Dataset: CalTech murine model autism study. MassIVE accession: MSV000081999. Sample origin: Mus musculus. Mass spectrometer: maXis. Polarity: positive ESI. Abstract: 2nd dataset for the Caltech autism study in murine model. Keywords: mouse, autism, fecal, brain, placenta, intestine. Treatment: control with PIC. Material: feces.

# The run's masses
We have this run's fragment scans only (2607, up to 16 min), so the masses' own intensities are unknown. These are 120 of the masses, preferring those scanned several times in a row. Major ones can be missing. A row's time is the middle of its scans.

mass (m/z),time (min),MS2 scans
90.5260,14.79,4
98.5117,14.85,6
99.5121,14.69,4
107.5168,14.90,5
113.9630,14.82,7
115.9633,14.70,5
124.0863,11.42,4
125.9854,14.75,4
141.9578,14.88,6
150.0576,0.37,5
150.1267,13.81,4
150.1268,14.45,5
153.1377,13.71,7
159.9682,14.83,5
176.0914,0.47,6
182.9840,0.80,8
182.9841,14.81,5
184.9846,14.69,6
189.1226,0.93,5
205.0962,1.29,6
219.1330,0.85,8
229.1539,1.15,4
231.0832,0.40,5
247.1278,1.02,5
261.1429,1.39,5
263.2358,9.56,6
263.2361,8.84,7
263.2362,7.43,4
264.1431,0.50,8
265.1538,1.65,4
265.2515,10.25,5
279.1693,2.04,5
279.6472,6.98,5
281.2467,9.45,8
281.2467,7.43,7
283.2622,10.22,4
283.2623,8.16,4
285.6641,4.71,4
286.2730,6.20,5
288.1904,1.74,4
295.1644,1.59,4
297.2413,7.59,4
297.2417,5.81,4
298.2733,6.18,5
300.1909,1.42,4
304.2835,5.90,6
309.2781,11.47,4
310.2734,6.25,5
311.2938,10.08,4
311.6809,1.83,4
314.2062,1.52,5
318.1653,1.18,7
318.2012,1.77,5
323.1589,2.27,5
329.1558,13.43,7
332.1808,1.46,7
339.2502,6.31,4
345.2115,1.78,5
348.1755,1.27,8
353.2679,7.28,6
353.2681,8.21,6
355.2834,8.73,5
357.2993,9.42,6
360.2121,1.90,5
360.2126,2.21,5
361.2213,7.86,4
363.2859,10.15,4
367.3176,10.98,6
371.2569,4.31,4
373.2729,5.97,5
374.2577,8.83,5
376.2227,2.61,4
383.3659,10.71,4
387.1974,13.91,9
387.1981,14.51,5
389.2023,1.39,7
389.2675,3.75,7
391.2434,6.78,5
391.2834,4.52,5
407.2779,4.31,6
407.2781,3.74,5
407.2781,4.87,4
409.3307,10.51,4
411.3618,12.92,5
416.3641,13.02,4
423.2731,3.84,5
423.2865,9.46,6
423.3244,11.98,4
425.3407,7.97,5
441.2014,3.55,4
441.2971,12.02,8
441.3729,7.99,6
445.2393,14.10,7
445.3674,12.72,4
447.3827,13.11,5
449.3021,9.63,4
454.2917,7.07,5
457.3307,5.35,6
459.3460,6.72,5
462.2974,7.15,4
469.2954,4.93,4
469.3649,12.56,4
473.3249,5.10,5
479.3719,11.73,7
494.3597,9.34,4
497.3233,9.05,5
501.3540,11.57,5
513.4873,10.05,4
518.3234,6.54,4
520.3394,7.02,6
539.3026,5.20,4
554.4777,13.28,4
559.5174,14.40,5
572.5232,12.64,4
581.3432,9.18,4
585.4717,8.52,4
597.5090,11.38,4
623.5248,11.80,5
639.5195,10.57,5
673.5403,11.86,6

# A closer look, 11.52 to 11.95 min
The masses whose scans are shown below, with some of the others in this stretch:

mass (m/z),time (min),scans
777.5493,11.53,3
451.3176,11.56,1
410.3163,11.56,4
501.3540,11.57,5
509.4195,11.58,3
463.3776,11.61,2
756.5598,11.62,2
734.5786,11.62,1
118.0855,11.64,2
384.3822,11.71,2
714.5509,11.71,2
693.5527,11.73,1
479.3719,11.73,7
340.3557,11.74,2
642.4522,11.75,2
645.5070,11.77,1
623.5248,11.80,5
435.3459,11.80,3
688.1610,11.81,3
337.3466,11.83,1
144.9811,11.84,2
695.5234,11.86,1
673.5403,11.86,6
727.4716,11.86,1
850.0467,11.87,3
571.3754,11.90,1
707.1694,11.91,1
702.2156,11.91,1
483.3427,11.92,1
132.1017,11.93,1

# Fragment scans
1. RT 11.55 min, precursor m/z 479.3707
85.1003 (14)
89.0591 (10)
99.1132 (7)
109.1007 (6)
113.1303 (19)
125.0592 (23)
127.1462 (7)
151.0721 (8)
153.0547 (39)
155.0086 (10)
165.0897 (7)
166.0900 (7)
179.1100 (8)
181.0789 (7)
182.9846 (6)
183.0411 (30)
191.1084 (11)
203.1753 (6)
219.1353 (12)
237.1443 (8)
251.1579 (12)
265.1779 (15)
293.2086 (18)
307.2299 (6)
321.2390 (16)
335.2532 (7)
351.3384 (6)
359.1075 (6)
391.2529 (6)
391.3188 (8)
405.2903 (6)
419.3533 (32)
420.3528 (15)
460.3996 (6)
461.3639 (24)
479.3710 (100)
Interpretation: Best ion formula, uncertain: C29H51O5+.

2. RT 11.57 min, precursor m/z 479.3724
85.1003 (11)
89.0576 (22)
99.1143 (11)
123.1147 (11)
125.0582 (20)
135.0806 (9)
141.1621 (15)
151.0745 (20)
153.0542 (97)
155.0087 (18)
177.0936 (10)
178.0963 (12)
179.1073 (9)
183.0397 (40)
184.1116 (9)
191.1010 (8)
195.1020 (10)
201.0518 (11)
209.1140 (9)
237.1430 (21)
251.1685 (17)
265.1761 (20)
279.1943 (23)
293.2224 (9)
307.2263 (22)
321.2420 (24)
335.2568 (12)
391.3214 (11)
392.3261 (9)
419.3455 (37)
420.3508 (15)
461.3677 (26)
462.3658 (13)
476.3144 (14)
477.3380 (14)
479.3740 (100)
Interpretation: Small ions: 153.0542 C8H9O3+, 85.1003 C6H13+.

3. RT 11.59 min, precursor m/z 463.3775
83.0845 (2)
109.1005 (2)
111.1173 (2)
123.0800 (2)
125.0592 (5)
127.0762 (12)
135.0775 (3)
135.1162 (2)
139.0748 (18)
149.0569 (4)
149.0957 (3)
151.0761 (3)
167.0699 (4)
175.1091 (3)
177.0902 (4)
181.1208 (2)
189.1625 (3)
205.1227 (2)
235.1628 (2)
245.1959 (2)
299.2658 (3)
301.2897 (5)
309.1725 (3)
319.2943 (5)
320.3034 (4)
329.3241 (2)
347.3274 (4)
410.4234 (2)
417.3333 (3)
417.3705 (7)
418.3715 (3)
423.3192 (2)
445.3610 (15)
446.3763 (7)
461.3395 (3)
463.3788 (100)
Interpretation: Losses from the precursor: CH2O2 to 417.3705. Small ions: 167.0699 C9H11O3+, 149.0957 C10H13O+, 135.1162 C10H15+, 125.0592 C7H9O2+, 123.0800 C8H11O+, 109.1005 C8H13+, 83.0845 C6H11+.

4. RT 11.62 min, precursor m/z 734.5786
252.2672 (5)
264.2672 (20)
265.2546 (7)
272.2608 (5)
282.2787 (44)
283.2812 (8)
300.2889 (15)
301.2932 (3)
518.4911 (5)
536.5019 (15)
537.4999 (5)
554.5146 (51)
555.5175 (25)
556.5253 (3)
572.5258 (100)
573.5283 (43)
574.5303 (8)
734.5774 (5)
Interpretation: Ion formula C40H80NO10+; adduct and structure open. (p = 1.00). Class: Sphingolipids.
Peak formulas, by exact mass:
734.5774 = C40H80NO10+ precursor
537.4999 = C38H65O+
536.5019 = C34H66NO3+
300.2889 = C18H38NO2+
282.2787 = C18H36NO+
264.2672 = C18H34N+
252.2672 = C17H34N+

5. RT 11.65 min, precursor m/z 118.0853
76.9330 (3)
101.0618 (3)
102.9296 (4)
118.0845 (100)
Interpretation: Best ion formula, uncertain: C5H12NO2+. A better scan would help confirm this.

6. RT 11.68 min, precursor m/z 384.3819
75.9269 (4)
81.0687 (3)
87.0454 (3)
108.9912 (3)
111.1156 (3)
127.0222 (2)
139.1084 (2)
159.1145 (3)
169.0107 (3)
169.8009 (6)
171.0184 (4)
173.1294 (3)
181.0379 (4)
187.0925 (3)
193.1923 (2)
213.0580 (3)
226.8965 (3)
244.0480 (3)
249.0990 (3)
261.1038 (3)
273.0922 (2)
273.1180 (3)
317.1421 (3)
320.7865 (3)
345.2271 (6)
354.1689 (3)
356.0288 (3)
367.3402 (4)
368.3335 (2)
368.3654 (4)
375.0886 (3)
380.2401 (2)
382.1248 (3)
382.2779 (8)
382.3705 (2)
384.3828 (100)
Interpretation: Best ion formula, uncertain: C24H50NO2+.

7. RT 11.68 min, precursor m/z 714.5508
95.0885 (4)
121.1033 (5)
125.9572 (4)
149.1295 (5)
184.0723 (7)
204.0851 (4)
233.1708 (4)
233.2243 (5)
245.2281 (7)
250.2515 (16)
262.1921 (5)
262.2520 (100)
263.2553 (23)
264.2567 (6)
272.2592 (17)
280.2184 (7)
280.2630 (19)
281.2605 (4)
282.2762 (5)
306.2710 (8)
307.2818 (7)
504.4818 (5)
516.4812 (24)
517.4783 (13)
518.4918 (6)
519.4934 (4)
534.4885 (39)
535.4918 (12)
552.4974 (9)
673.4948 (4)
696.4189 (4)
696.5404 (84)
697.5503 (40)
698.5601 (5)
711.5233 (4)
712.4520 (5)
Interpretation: A weak lead: HexCer 34:2;O3, C40H75NO9, [M+H]+. (p = 0.59).
Peak formulas, by exact mass:
696.5404 = C40H74NO8+ loss of H2O
552.4974 = C34H66NO4+
518.4918 = C34H64NO2+
517.4783 = C31H65O5+
280.2630 = C18H34NO+
262.2520 = C18H32N+
250.2515 = C17H32N+
233.2243 = C17H29+
204.0851 = C8H14NO5+

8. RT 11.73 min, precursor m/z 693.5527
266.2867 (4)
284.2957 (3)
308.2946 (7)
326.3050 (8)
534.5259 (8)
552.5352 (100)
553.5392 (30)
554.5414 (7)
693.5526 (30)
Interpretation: Best ion formula, uncertain: C37H78N2O7P+. (p = 0.53).
Peak formulas, by exact mass:
693.5526 = C37H78N2O7P+ precursor
326.3050 = C20H40NO2+
308.2946 = C20H38NO+

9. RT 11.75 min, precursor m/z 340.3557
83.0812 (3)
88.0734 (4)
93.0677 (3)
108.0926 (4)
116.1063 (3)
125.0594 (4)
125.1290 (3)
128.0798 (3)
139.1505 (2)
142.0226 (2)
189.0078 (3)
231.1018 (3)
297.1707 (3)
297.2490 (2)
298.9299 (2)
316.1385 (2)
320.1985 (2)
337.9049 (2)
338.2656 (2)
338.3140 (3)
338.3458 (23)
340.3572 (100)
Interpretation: Small ions: 125.0594 C7H9O2+, 116.1063 C6H14NO+.

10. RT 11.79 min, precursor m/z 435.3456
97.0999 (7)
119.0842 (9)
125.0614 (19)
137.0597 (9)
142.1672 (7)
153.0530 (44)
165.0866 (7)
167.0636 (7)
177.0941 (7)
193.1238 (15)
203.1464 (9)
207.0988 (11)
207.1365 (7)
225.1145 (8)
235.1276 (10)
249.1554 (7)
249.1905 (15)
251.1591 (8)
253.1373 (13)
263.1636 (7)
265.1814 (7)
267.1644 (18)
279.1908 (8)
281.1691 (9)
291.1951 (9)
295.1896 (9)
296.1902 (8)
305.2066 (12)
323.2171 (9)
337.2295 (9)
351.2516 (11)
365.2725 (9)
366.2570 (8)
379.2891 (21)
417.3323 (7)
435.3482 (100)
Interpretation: Small ions: 137.0597 C8H9O2+, 119.0842 C9H11+, 97.0999 C7H13+.

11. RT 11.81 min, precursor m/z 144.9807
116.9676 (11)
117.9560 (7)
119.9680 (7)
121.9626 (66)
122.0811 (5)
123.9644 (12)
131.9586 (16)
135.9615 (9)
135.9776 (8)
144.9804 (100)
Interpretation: Likely inorganic or metal-containing ion. (p = 0.80)

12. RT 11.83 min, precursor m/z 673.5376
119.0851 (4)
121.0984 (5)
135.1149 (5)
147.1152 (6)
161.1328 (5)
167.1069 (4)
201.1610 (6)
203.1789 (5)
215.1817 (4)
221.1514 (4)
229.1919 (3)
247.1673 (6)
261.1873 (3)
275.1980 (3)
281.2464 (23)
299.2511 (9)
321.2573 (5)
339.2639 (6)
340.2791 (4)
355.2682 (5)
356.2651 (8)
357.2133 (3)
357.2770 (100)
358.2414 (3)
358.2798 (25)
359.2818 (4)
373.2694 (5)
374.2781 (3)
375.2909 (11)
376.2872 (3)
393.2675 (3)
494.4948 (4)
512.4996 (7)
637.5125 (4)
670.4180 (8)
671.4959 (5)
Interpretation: Tentatively CCCCCCCCC=CCCCCCCCC(=O)OC1CCC2(C)C(C1)CC(O)C1C2CC(O)C2(C)C(C(C)CCC(=O)O)CCC12 or a related isomer (C42H72O6, [M+H]+). A better scan would help confirm this. (p = 0.54).
Peak formulas, by exact mass:
357.2770 = C24H37O2+
321.2573 = C24H33+
281.2464 = C18H33O2+
247.1673 = C16H23O2+
203.1789 = C15H23+
147.1152 = C11H15+
119.0851 = C9H11+

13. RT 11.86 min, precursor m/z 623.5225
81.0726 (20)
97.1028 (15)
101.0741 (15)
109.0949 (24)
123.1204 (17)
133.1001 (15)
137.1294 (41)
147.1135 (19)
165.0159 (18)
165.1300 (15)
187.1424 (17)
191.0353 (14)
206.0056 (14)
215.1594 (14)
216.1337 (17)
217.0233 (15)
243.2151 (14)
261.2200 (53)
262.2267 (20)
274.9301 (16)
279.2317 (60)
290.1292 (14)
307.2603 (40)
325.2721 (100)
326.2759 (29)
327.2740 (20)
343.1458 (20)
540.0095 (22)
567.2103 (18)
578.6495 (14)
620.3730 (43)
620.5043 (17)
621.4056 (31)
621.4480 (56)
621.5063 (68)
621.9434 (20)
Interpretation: Best ion formula, uncertain: C38H71O6+.

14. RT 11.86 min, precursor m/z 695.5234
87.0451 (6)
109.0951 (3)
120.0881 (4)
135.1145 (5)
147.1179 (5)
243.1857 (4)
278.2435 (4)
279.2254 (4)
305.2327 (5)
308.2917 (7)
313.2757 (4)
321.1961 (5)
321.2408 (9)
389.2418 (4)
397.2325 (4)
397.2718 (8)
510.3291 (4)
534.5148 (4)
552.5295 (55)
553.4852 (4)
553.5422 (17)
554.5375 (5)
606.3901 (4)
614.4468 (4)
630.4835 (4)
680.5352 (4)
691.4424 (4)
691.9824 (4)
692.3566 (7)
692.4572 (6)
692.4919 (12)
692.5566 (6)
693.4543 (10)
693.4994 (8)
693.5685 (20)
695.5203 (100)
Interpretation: Appears at about the same time as scan 12, and together they fit one molecule, C42H72O6, as [M+H]+ there and [M+Na]+ here. So this ion is probably C42H72NaO6+.

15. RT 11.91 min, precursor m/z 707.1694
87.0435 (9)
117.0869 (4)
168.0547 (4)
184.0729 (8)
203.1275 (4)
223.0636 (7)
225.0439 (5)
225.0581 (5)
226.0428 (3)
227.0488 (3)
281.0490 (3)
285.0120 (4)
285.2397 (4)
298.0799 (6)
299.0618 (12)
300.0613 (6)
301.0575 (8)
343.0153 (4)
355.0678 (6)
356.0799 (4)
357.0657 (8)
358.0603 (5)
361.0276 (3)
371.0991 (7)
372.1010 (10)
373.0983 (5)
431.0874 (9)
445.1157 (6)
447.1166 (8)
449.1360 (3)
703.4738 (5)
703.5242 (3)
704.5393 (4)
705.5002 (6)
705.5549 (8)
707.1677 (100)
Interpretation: Small ions: 168.0547 C10H6N3+, 87.0435 C4H7O2+.

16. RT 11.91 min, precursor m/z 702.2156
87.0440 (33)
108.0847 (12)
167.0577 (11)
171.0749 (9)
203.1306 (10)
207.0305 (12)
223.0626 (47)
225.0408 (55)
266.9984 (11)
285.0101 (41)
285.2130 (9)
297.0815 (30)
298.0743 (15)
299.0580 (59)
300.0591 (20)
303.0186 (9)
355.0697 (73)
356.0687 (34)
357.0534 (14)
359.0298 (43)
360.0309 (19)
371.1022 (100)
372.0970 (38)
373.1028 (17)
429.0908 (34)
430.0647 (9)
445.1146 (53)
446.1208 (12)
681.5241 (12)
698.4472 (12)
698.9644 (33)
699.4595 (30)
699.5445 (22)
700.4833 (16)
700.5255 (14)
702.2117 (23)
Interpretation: Likely siloxane background ion. (p = 0.95)

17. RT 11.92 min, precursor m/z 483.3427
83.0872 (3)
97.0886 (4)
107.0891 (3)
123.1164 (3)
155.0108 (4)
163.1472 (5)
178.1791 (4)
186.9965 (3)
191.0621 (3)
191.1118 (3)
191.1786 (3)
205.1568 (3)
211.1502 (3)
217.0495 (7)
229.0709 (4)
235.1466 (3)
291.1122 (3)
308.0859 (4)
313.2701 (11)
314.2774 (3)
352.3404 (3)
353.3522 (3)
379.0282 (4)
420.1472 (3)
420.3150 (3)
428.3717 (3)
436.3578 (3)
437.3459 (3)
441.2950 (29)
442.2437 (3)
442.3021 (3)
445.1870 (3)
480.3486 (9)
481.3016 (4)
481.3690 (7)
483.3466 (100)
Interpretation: Losses from the precursor: C3H6 to 441.2950. Small ions: 163.1472 C12H19+, 123.1164 C9H15+.

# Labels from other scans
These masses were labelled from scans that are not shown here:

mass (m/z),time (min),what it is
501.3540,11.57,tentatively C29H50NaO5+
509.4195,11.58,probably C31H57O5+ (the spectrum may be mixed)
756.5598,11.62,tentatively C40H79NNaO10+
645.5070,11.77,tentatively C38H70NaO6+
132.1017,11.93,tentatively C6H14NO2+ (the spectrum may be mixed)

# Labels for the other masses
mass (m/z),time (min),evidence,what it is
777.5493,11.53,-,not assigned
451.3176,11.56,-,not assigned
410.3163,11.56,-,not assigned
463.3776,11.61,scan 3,not assigned
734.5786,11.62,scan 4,C40H80NO10+
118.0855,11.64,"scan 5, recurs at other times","tentatively C5H12NO2+ (perhaps background, or a peak's tail)"
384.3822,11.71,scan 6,tentatively C24H50NO2+
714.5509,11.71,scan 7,"tentatively HexCer 34:2;O3, C40H75NO9 [M+H]+"
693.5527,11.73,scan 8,tentatively C37H78N2O7P+
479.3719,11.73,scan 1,tentatively C29H51O5+
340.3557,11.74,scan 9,not assigned
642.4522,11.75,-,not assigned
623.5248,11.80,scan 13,tentatively C38H71O6+
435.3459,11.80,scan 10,not assigned
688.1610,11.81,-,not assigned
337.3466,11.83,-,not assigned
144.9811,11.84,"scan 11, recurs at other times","probably an inorganic or metal-containing ion (perhaps background, or a peak's tail)"
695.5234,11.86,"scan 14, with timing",probably [M+Na]+ of the molecule that gives 673.5403 (C42H72O6)
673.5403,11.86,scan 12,"tentatively CCCCCCCCC=CCCCCCCCC(=O)OC1CCC2(C)C(C1)CC(O)C1C2CC(O)C2(C)C(C(C)CCC(=O)O)CCC12 or an isomer, C42H72O6 [M+H]+"
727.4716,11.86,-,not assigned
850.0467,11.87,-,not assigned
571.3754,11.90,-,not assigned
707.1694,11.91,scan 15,not assigned
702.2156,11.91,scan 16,probably a siloxane background ion
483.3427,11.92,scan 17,not assigned

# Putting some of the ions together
- At 11.86 min, 2 masses probably come from one molecule, tentatively CCCCCCCCC=CCCCCCCCC(=O)OC1CCC2(C)C(C1)CC(O)C1C2CC(O)C2(C)C(C(C)CCC(=O)O)CCC12 or an isomer (C42H72O6): 673.5403 [M+H]+ and 695.5234 [M+Na]+.